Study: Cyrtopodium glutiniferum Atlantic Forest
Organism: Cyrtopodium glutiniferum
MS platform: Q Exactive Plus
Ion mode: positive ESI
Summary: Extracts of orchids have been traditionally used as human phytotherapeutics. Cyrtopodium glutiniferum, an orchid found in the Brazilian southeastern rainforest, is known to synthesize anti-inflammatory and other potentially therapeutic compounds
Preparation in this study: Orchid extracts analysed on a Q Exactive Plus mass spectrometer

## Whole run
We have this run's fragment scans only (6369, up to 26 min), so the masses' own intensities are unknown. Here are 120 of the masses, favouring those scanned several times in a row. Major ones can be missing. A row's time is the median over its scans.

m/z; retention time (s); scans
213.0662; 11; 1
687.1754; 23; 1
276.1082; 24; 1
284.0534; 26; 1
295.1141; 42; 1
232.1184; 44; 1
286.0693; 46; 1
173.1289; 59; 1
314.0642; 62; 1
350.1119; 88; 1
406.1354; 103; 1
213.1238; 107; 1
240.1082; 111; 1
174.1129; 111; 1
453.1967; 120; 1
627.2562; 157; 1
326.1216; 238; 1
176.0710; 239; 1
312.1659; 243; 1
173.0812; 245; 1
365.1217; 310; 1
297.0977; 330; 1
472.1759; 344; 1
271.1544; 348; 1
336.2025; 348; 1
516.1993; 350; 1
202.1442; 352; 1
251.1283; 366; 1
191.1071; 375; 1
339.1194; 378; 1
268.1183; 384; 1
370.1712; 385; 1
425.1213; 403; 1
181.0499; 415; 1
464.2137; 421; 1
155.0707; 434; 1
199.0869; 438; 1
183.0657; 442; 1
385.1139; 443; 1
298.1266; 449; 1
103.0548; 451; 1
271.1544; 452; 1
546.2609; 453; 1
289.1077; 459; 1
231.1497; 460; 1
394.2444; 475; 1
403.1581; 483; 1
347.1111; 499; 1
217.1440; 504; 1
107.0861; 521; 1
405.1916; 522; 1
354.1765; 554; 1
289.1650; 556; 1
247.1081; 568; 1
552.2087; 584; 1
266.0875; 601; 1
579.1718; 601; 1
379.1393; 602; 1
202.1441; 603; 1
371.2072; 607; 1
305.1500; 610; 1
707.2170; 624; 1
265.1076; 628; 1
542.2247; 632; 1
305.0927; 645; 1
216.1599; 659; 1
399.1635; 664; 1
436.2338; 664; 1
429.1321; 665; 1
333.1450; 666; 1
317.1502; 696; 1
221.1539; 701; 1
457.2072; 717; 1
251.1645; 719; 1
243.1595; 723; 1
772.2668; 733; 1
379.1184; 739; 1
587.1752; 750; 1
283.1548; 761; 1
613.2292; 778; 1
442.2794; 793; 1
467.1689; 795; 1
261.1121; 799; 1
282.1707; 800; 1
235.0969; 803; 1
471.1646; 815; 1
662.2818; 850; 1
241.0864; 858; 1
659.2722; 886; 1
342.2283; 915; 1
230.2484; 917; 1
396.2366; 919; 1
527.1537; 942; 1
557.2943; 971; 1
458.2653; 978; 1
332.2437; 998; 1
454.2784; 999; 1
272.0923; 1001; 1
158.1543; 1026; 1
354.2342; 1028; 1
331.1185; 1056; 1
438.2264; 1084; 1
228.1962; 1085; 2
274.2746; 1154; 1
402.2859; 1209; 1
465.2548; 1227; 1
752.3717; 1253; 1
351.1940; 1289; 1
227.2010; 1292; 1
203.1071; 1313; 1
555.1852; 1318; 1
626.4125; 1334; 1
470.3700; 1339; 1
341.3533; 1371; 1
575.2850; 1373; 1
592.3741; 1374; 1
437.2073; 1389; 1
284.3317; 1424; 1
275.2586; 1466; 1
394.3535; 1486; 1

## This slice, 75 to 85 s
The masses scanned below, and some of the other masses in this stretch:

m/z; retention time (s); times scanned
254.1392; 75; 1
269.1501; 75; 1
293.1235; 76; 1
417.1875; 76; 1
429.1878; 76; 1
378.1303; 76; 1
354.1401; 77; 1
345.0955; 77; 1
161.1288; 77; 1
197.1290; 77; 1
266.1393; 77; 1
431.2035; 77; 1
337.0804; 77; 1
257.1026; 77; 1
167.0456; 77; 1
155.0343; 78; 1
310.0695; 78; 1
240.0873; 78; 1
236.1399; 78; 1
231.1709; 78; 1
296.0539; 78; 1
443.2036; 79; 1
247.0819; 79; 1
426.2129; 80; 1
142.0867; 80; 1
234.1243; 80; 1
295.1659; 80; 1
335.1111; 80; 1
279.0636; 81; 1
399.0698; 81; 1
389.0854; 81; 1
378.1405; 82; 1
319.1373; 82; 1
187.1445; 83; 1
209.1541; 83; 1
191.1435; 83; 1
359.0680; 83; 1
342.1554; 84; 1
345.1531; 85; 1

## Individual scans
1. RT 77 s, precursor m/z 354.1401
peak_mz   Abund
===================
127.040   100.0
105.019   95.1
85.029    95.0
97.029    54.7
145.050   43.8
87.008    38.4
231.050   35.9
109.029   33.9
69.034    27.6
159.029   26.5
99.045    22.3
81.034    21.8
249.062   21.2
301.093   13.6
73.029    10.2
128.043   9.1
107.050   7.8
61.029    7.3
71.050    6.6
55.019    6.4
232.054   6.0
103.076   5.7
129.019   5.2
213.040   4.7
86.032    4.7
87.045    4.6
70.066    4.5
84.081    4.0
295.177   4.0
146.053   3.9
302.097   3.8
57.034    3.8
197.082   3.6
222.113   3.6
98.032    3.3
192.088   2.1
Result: C13H24NO10+; most likely C13H20O10 as [M+NH4]+. No structure assigned.
Peak formulas, by exact mass: 55.019 = C3H3O+; 61.029 = C2H5O2+; 69.034 = C4H5O+; 71.050 = C4H7O+; 73.029 = C3H5O2+; 81.034 = C5H5O+; 85.029 = C4H5O2+; 87.008 = C3H3O3+; 87.045 = C4H7O2+; 97.029 = C5H5O2+; 99.045 = C5H7O2+; 103.076 = C5H11O2+; 105.019 = C3H5O4+; 107.050 = C7H7O+; 109.029 = C6H5O2+; 127.040 = C6H7O3+; 129.019 = C5H5O4+; 145.050 = C6H9O4+; 159.029 = C6H7O5+; 249.062 = C9H13O8+; 301.093 = C13H17O8+ loss of 2 H2O + NH3

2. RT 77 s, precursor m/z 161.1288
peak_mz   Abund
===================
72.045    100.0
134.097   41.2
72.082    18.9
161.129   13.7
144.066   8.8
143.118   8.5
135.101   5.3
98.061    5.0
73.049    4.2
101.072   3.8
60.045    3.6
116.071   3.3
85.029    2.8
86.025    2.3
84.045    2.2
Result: Composition C7H17N2O2+; not identified further. Likely class: Organic carbonic acids and derivatives.
Peak formulas, by exact mass: 72.045 = C3H6NO+ loss of C4H11NO; 72.082 = C4H10N+ loss of C3H7NO2; 98.061 = C5H8NO+; 143.118 = C7H15N2O+ loss of H2O; 161.129 = C7H17N2O2+ (precursor)

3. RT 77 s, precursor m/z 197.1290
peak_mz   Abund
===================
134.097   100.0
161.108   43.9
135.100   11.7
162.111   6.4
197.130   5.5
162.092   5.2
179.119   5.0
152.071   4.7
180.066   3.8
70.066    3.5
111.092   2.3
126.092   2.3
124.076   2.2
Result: Composition C10H17N2O2+; not identified further.
Peak formulas, by exact mass: 134.097 = C9H12N+ loss of CH5NO2; 152.071 = C8H10NO2+ loss of C2H7N; 161.108 = C10H13N2+ loss of 2 H2O; 162.092 = C10H12NO+ loss of H2O + NH3; 179.119 = C10H15N2O+ loss of H2O; 197.130 = C10H17N2O2+ (precursor)

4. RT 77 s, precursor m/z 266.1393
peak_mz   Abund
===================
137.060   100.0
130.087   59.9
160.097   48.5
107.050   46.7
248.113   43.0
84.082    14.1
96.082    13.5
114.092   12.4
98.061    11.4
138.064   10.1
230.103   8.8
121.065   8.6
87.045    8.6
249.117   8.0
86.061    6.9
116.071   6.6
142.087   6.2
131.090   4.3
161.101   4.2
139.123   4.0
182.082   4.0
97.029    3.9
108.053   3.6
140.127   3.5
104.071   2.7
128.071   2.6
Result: Composition C14H20NO4+; not identified further.
Peak formulas, by exact mass: 84.082 = C5H10N+; 86.061 = C4H8NO+; 87.045 = C4H7O2+; 96.082 = C6H10N+; 98.061 = C5H8NO+; 107.050 = C7H7O+; 114.092 = C6H12NO+; 116.071 = C5H10NO2+; 121.065 = C8H9O+; 130.087 = C6H12NO2+; 137.060 = C8H9O2+; 142.087 = C7H12NO2+; 160.097 = C7H14NO3+

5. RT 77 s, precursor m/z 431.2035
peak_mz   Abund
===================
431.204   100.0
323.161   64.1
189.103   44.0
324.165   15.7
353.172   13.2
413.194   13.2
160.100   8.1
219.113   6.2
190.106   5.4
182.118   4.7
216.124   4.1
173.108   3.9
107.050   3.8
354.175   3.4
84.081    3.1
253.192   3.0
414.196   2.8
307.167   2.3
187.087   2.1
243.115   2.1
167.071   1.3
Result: Ion formula probably C19H31N2O9+.
Peak formulas, by exact mass: 84.081 = C5H10N+; 107.050 = C7H7O+; 160.100 = C10H12N2+•; 173.108 = C11H13N2+; 182.118 = C10H16NO2+; 189.103 = C11H13N2O+; 216.124 = C10H18NO4+; 219.113 = C12H15N2O2+; 253.192 = C14H25N2O2+; 323.161 = C16H23N2O5+; 353.172 = C17H25N2O6+ loss of C2H6O3; 413.194 = C19H29N2O8+ loss of H2O; 431.204 = C19H31N2O9+ (precursor)

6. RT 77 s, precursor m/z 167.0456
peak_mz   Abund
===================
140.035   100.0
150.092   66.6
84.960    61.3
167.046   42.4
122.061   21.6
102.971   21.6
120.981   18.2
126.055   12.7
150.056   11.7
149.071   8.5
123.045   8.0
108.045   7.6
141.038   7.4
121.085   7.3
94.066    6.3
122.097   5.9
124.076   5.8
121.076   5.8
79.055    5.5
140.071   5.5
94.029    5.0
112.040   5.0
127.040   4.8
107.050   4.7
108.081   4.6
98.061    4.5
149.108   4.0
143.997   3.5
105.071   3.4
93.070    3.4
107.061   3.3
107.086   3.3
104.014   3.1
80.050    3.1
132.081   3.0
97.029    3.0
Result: Composition C7H7N2O3+; not identified further. A better scan would help confirm this. Much of the strong signal is not assigned to this ion.

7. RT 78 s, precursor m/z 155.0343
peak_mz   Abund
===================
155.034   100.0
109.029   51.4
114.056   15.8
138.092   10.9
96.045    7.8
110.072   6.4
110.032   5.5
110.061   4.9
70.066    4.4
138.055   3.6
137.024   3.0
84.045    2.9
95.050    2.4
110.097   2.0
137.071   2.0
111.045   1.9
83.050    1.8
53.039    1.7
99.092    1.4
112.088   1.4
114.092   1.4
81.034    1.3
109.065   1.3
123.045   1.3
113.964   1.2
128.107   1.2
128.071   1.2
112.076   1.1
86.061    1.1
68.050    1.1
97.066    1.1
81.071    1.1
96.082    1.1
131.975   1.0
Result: C7H7O4+; most likely C7H6O4 as [M+H]+. No structure assigned.
Peak formulas, by exact mass: 109.029 = C6H5O2+ loss of CH2O2; 137.024 = C7H5O3+ loss of H2O; 155.034 = C7H7O4+ (precursor)

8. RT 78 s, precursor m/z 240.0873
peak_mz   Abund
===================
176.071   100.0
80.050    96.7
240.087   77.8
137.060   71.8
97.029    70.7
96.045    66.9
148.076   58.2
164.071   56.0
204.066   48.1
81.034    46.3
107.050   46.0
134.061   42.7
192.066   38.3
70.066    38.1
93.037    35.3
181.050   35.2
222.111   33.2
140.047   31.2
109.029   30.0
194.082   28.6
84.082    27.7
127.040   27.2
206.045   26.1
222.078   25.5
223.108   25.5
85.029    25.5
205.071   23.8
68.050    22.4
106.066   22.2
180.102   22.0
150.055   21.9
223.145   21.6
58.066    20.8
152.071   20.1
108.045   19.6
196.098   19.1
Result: Composition C11H14NO5+; not identified further.
Peak formulas, by exact mass: 58.066 = C3H8N+; 68.050 = C4H6N+; 70.066 = C4H8N+; 80.050 = C5H6N+; 81.034 = C5H5O+; 84.082 = C5H10N+; 85.029 = C4H5O2+; 96.045 = C5H6NO+; 97.029 = C5H5O2+; 106.066 = C7H8N+; 107.050 = C7H7O+; 108.045 = C6H6NO+; 109.029 = C6H5O2+; 127.040 = C6H7O3+; 134.061 = C8H8NO+; 137.060 = C8H9O2+; 140.047 = C7H8O3+•; 148.076 = C9H10NO+ loss of C2H4O4; 150.055 = C8H8NO2+ loss of C3H6O3; 152.071 = C8H10NO2+ loss of C3H4O3; 164.071 = C9H10NO2+ loss of C2H4O3; 176.071 = C10H10NO2+ loss of CH2O2 + H2O; 181.050 = C9H9O4+ loss of C2H5NO; 192.066 = C10H10NO3+ loss of CH4O2; 194.082 = C10H12NO3+ loss of CH2O2; 196.098 = C10H14NO3+ loss of CO2; 204.066 = C11H10NO3+ loss of 2 H2O; 206.045 = C10H8NO4+; 222.078 = C11H12NO4+ loss of H2O; 240.087 = C11H14NO5+ (precursor)

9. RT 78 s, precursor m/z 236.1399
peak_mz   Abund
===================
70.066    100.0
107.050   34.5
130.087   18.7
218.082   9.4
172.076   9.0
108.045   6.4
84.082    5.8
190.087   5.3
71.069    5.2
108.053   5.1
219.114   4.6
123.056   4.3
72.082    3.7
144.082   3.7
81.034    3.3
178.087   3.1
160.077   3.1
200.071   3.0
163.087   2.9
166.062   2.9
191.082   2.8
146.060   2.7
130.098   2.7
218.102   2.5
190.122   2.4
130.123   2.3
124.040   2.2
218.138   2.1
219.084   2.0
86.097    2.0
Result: Composition C12H18N3O2+; not identified further.
Peak formulas, by exact mass: 70.066 = C4H8N+; 84.082 = C5H10N+; 107.050 = C7H7O+; 108.045 = C6H6NO+; 123.056 = C6H7N2O+; 130.087 = C6H12NO2+; 172.076 = C11H10NO+; 190.087 = C11H12NO2+ loss of CH6N2; 219.114 = C12H15N2O2+ loss of NH3

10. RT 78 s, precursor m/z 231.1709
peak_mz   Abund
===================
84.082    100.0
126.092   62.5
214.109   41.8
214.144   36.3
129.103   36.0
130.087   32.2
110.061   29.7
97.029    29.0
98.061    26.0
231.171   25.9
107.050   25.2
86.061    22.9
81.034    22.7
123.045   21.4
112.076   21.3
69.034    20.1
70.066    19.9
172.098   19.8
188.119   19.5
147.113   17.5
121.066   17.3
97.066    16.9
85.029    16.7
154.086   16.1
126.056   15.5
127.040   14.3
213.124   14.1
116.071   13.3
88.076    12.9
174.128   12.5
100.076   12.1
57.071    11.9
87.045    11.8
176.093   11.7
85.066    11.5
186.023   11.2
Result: C11H23N2O3+; most likely C11H22N2O3 as [M+H]+. No structure assigned.
Peak formulas, by exact mass: 57.071 = C4H9+; 69.034 = C4H5O+; 70.066 = C4H8N+; 81.034 = C5H5O+; 84.082 = C5H10N+; 85.029 = C4H5O2+; 85.066 = C5H9O+; 86.061 = C4H8NO+; 87.045 = C4H7O2+; 88.076 = C4H10NO+; 97.029 = C5H5O2+; 97.066 = C6H9O+; 98.061 = C5H8NO+; 100.076 = C5H10NO+; 107.050 = C7H7O+; 110.061 = C6H8NO+; 112.076 = C6H10NO+; 116.071 = C5H10NO2+; 121.066 = C8H9O+; 123.045 = C7H7O2+; 126.056 = C6H8NO2+; 126.092 = C7H12NO+; 127.040 = C6H7O3+; 129.103 = C6H13N2O+; 130.087 = C6H12NO2+; 147.113 = C6H15N2O2+ loss of C5H8O; 154.086 = C8H12NO2+; 172.098 = C8H14NO3+ loss of C3H9N; 214.144 = C11H20NO3+ loss of NH3; 231.171 = C11H23N2O3+ (precursor)

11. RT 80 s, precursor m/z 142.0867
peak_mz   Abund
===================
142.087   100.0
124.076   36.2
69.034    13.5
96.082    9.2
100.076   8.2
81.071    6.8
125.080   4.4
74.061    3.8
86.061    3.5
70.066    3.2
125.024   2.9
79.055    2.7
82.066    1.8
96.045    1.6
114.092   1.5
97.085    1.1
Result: C7H12NO2+; most likely C7H11NO2 as [M+H]+. No structure assigned.
Peak formulas, by exact mass: 69.034 = C4H5O+ loss of C3H7NO; 70.066 = C4H8N+ loss of C3H4O2; 74.061 = C3H8NO+ loss of C4H4O; 79.055 = C6H7+ loss of CH5NO2; 81.071 = C6H9+ loss of CH3NO2; 82.066 = C5H8N+ loss of C2H4O2; 86.061 = C4H8NO+ loss of C3H4O; 96.045 = C5H6NO+ loss of C2H6O; 96.082 = C6H10N+ loss of CH2O2; 100.076 = C5H10NO+ loss of C2H2O; 114.092 = C6H12NO+ loss of CO; 124.076 = C7H10NO+ loss of H2O; 142.087 = C7H12NO2+ (precursor)

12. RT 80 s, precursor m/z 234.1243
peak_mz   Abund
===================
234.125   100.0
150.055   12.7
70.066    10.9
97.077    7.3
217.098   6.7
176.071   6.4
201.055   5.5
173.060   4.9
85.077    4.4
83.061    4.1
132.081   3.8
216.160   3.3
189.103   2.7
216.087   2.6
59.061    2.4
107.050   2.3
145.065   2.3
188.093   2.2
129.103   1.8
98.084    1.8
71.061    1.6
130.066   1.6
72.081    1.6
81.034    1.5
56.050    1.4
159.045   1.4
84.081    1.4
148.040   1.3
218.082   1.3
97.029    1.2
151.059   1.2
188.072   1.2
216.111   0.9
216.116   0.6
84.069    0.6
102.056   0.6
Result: Ion formula probably C12H16N3O2+.
Peak formulas, by exact mass: 56.050 = C3H6N+; 59.061 = C2H7N2+; 70.066 = C4H8N+; 71.061 = C3H7N2+; 72.081 = C4H10N+; 81.034 = C5H5O+; 83.061 = C4H7N2+; 84.081 = C5H10N+; 85.077 = C4H9N2+; 97.029 = C5H5O2+; 97.077 = C5H9N2+; 102.056 = C4H8NO2+; 107.050 = C7H7O+; 129.103 = C6H13N2O+; 130.066 = C9H8N+; 132.081 = C9H10N+; 145.065 = C10H9O+ loss of C2H7N3O; 148.040 = C8H6NO2+ loss of C4H10N2; 150.055 = C8H8NO2+ loss of C4H8N2; 159.045 = C10H7O2+ loss of C2H9N3; 176.071 = C10H10NO2+ loss of C2H6N2; 188.072 = C11H10NO2+ loss of CH6N2; 189.103 = C11H13N2O+ loss of CH3NO; 217.098 = C12H13N2O2+ loss of NH3; 234.125 = C12H16N3O2+ (precursor)

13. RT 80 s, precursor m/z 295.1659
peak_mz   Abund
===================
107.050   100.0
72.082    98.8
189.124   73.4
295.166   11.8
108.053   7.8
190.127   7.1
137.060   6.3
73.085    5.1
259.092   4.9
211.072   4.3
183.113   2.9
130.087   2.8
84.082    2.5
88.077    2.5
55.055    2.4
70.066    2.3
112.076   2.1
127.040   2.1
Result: C15H23N2O4+; most likely C15H22N2O4 as [M+H]+. No structure assigned. Likely class: Carboxylic acids and derivatives.
Peak formulas, by exact mass: 72.082 = C4H10N+; 107.050 = C7H7O+; 137.060 = C8H9O2+; 189.124 = C8H17N2O3+; 211.072 = C9H11N2O4+ loss of C6H12; 295.166 = C15H23N2O4+ (precursor)

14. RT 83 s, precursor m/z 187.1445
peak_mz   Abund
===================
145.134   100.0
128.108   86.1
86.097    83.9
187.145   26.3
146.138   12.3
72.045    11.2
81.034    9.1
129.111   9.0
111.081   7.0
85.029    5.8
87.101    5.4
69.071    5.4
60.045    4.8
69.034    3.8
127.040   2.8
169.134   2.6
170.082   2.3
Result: C9H19N2O2+; most likely C9H18N2O2 as [M+H]+. No structure assigned. Likely class: Carboxylic acids and derivatives.
Peak formulas, by exact mass: 60.045 = C2H6NO+; 69.071 = C5H9+; 72.045 = C3H6NO+; 81.034 = C5H5O+; 85.029 = C4H5O2+; 86.097 = C5H12N+; 111.081 = C7H11O+ loss of C2H8N2O; 128.108 = C7H14NO+ loss of C2H5NO; 145.134 = C7H17N2O+ loss of C2H2O; 187.145 = C9H19N2O2+ (precursor)

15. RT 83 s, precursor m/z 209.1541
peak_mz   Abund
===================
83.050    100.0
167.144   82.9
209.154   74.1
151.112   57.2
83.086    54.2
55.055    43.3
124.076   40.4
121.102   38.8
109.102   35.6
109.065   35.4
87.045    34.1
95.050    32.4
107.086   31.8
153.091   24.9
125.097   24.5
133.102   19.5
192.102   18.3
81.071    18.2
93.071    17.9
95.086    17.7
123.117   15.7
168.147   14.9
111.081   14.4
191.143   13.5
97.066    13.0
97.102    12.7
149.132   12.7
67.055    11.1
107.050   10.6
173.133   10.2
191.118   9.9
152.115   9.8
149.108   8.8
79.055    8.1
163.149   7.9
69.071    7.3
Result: Composition C13H21O2+; not identified further.
Peak formulas, by exact mass: 55.055 = C4H7+; 67.055 = C5H7+; 69.071 = C5H9+; 79.055 = C6H7+; 81.071 = C6H9+; 83.050 = C5H7O+; 83.086 = C6H11+; 87.045 = C4H7O2+; 93.071 = C7H9+; 95.050 = C6H7O+; 95.086 = C7H11+; 97.066 = C6H9O+; 97.102 = C7H13+; 107.050 = C7H7O+; 107.086 = C8H11+; 109.065 = C7H9O+; 109.102 = C8H13+; 111.081 = C7H11O+ loss of C6H10O; 121.102 = C9H13+ loss of C4H8O2; 123.117 = C9H15+ loss of C4H6O2; 125.097 = C8H13O+ loss of C5H8O; 133.102 = C10H13+ loss of C3H8O2; 149.132 = C11H17+ loss of C2H4O2; 151.112 = C10H15O+ loss of C3H6O; 153.091 = C9H13O2+ loss of C4H8; 163.149 = C12H19+ loss of CH2O2; 167.144 = C11H19O+ loss of C2H2O; 173.133 = C13H17+ loss of 2 H2O; 191.143 = C13H19O+ loss of H2O; 209.154 = C13H21O2+ (precursor)

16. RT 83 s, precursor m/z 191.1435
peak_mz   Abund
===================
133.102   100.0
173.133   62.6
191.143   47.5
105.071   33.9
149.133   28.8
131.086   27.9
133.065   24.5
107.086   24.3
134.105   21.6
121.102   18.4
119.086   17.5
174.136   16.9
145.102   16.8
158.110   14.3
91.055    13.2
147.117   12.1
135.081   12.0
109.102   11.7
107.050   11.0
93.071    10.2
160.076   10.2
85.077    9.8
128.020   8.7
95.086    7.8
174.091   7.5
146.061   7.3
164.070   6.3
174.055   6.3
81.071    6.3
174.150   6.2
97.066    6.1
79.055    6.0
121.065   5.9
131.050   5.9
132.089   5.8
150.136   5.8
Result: Composition C13H19O+; not identified further.
Peak formulas, by exact mass: 79.055 = C6H7+; 81.071 = C6H9+; 91.055 = C7H7+; 93.071 = C7H9+ loss of C6H10O; 95.086 = C7H11+ loss of C6H8O; 97.066 = C6H9O+ loss of C7H10; 105.071 = C8H9+ loss of C5H10O; 107.050 = C7H7O+ loss of C6H12; 107.086 = C8H11+ loss of C5H8O; 109.102 = C8H13+ loss of C5H6O; 119.086 = C9H11+ loss of C4H8O; 121.065 = C8H9O+ loss of C5H10; 121.102 = C9H13+ loss of C4H6O; 131.086 = C10H11+ loss of C3H8O; 133.065 = C9H9O+ loss of C4H10; 133.102 = C10H13+ loss of C3H6O; 135.081 = C9H11O+ loss of C4H8; 145.102 = C11H13+ loss of C2H6O; 147.117 = C11H15+ loss of C2H4O; 149.133 = C11H17+ loss of C2H2O; 158.110 = C12H14+•; 173.133 = C13H17+ loss of H2O; 191.143 = C13H19O+ (precursor)

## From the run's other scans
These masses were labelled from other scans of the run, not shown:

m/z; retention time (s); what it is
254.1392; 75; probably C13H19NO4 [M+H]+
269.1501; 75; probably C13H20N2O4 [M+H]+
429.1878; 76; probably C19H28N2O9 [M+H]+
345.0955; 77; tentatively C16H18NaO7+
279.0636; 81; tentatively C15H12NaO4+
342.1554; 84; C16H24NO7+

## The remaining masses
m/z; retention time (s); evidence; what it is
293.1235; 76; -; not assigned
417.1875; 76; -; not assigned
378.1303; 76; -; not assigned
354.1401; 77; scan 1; probably C13H20O10 [M+NH4]+
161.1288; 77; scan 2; C7H17N2O2+
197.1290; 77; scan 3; C10H17N2O2+
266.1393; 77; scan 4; C14H20NO4+
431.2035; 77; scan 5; tentatively C19H31N2O9+
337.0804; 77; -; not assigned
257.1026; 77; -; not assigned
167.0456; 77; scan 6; probably C7H7N2O3+ (the spectrum may be mixed)
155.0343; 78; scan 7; probably C7H6O4 [M+H]+
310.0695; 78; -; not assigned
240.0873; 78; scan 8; C11H14NO5+
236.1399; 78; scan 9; C12H18N3O2+
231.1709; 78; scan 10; probably C11H22N2O3 [M+H]+
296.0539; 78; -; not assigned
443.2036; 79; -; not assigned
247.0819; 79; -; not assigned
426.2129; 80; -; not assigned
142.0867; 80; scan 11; probably C7H11NO2 [M+H]+
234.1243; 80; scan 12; tentatively C12H16N3O2+
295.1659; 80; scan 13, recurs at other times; probably C15H22N2O4 [M+H]+ (perhaps background, or a peak's tail)
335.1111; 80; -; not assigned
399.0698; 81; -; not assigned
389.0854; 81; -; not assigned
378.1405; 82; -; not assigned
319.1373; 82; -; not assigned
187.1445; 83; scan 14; probably C9H18N2O2 [M+H]+
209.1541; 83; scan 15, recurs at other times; C13H21O2+ (perhaps background, or a peak's tail)
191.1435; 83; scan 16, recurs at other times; C13H19O+ (perhaps background, or a peak's tail)
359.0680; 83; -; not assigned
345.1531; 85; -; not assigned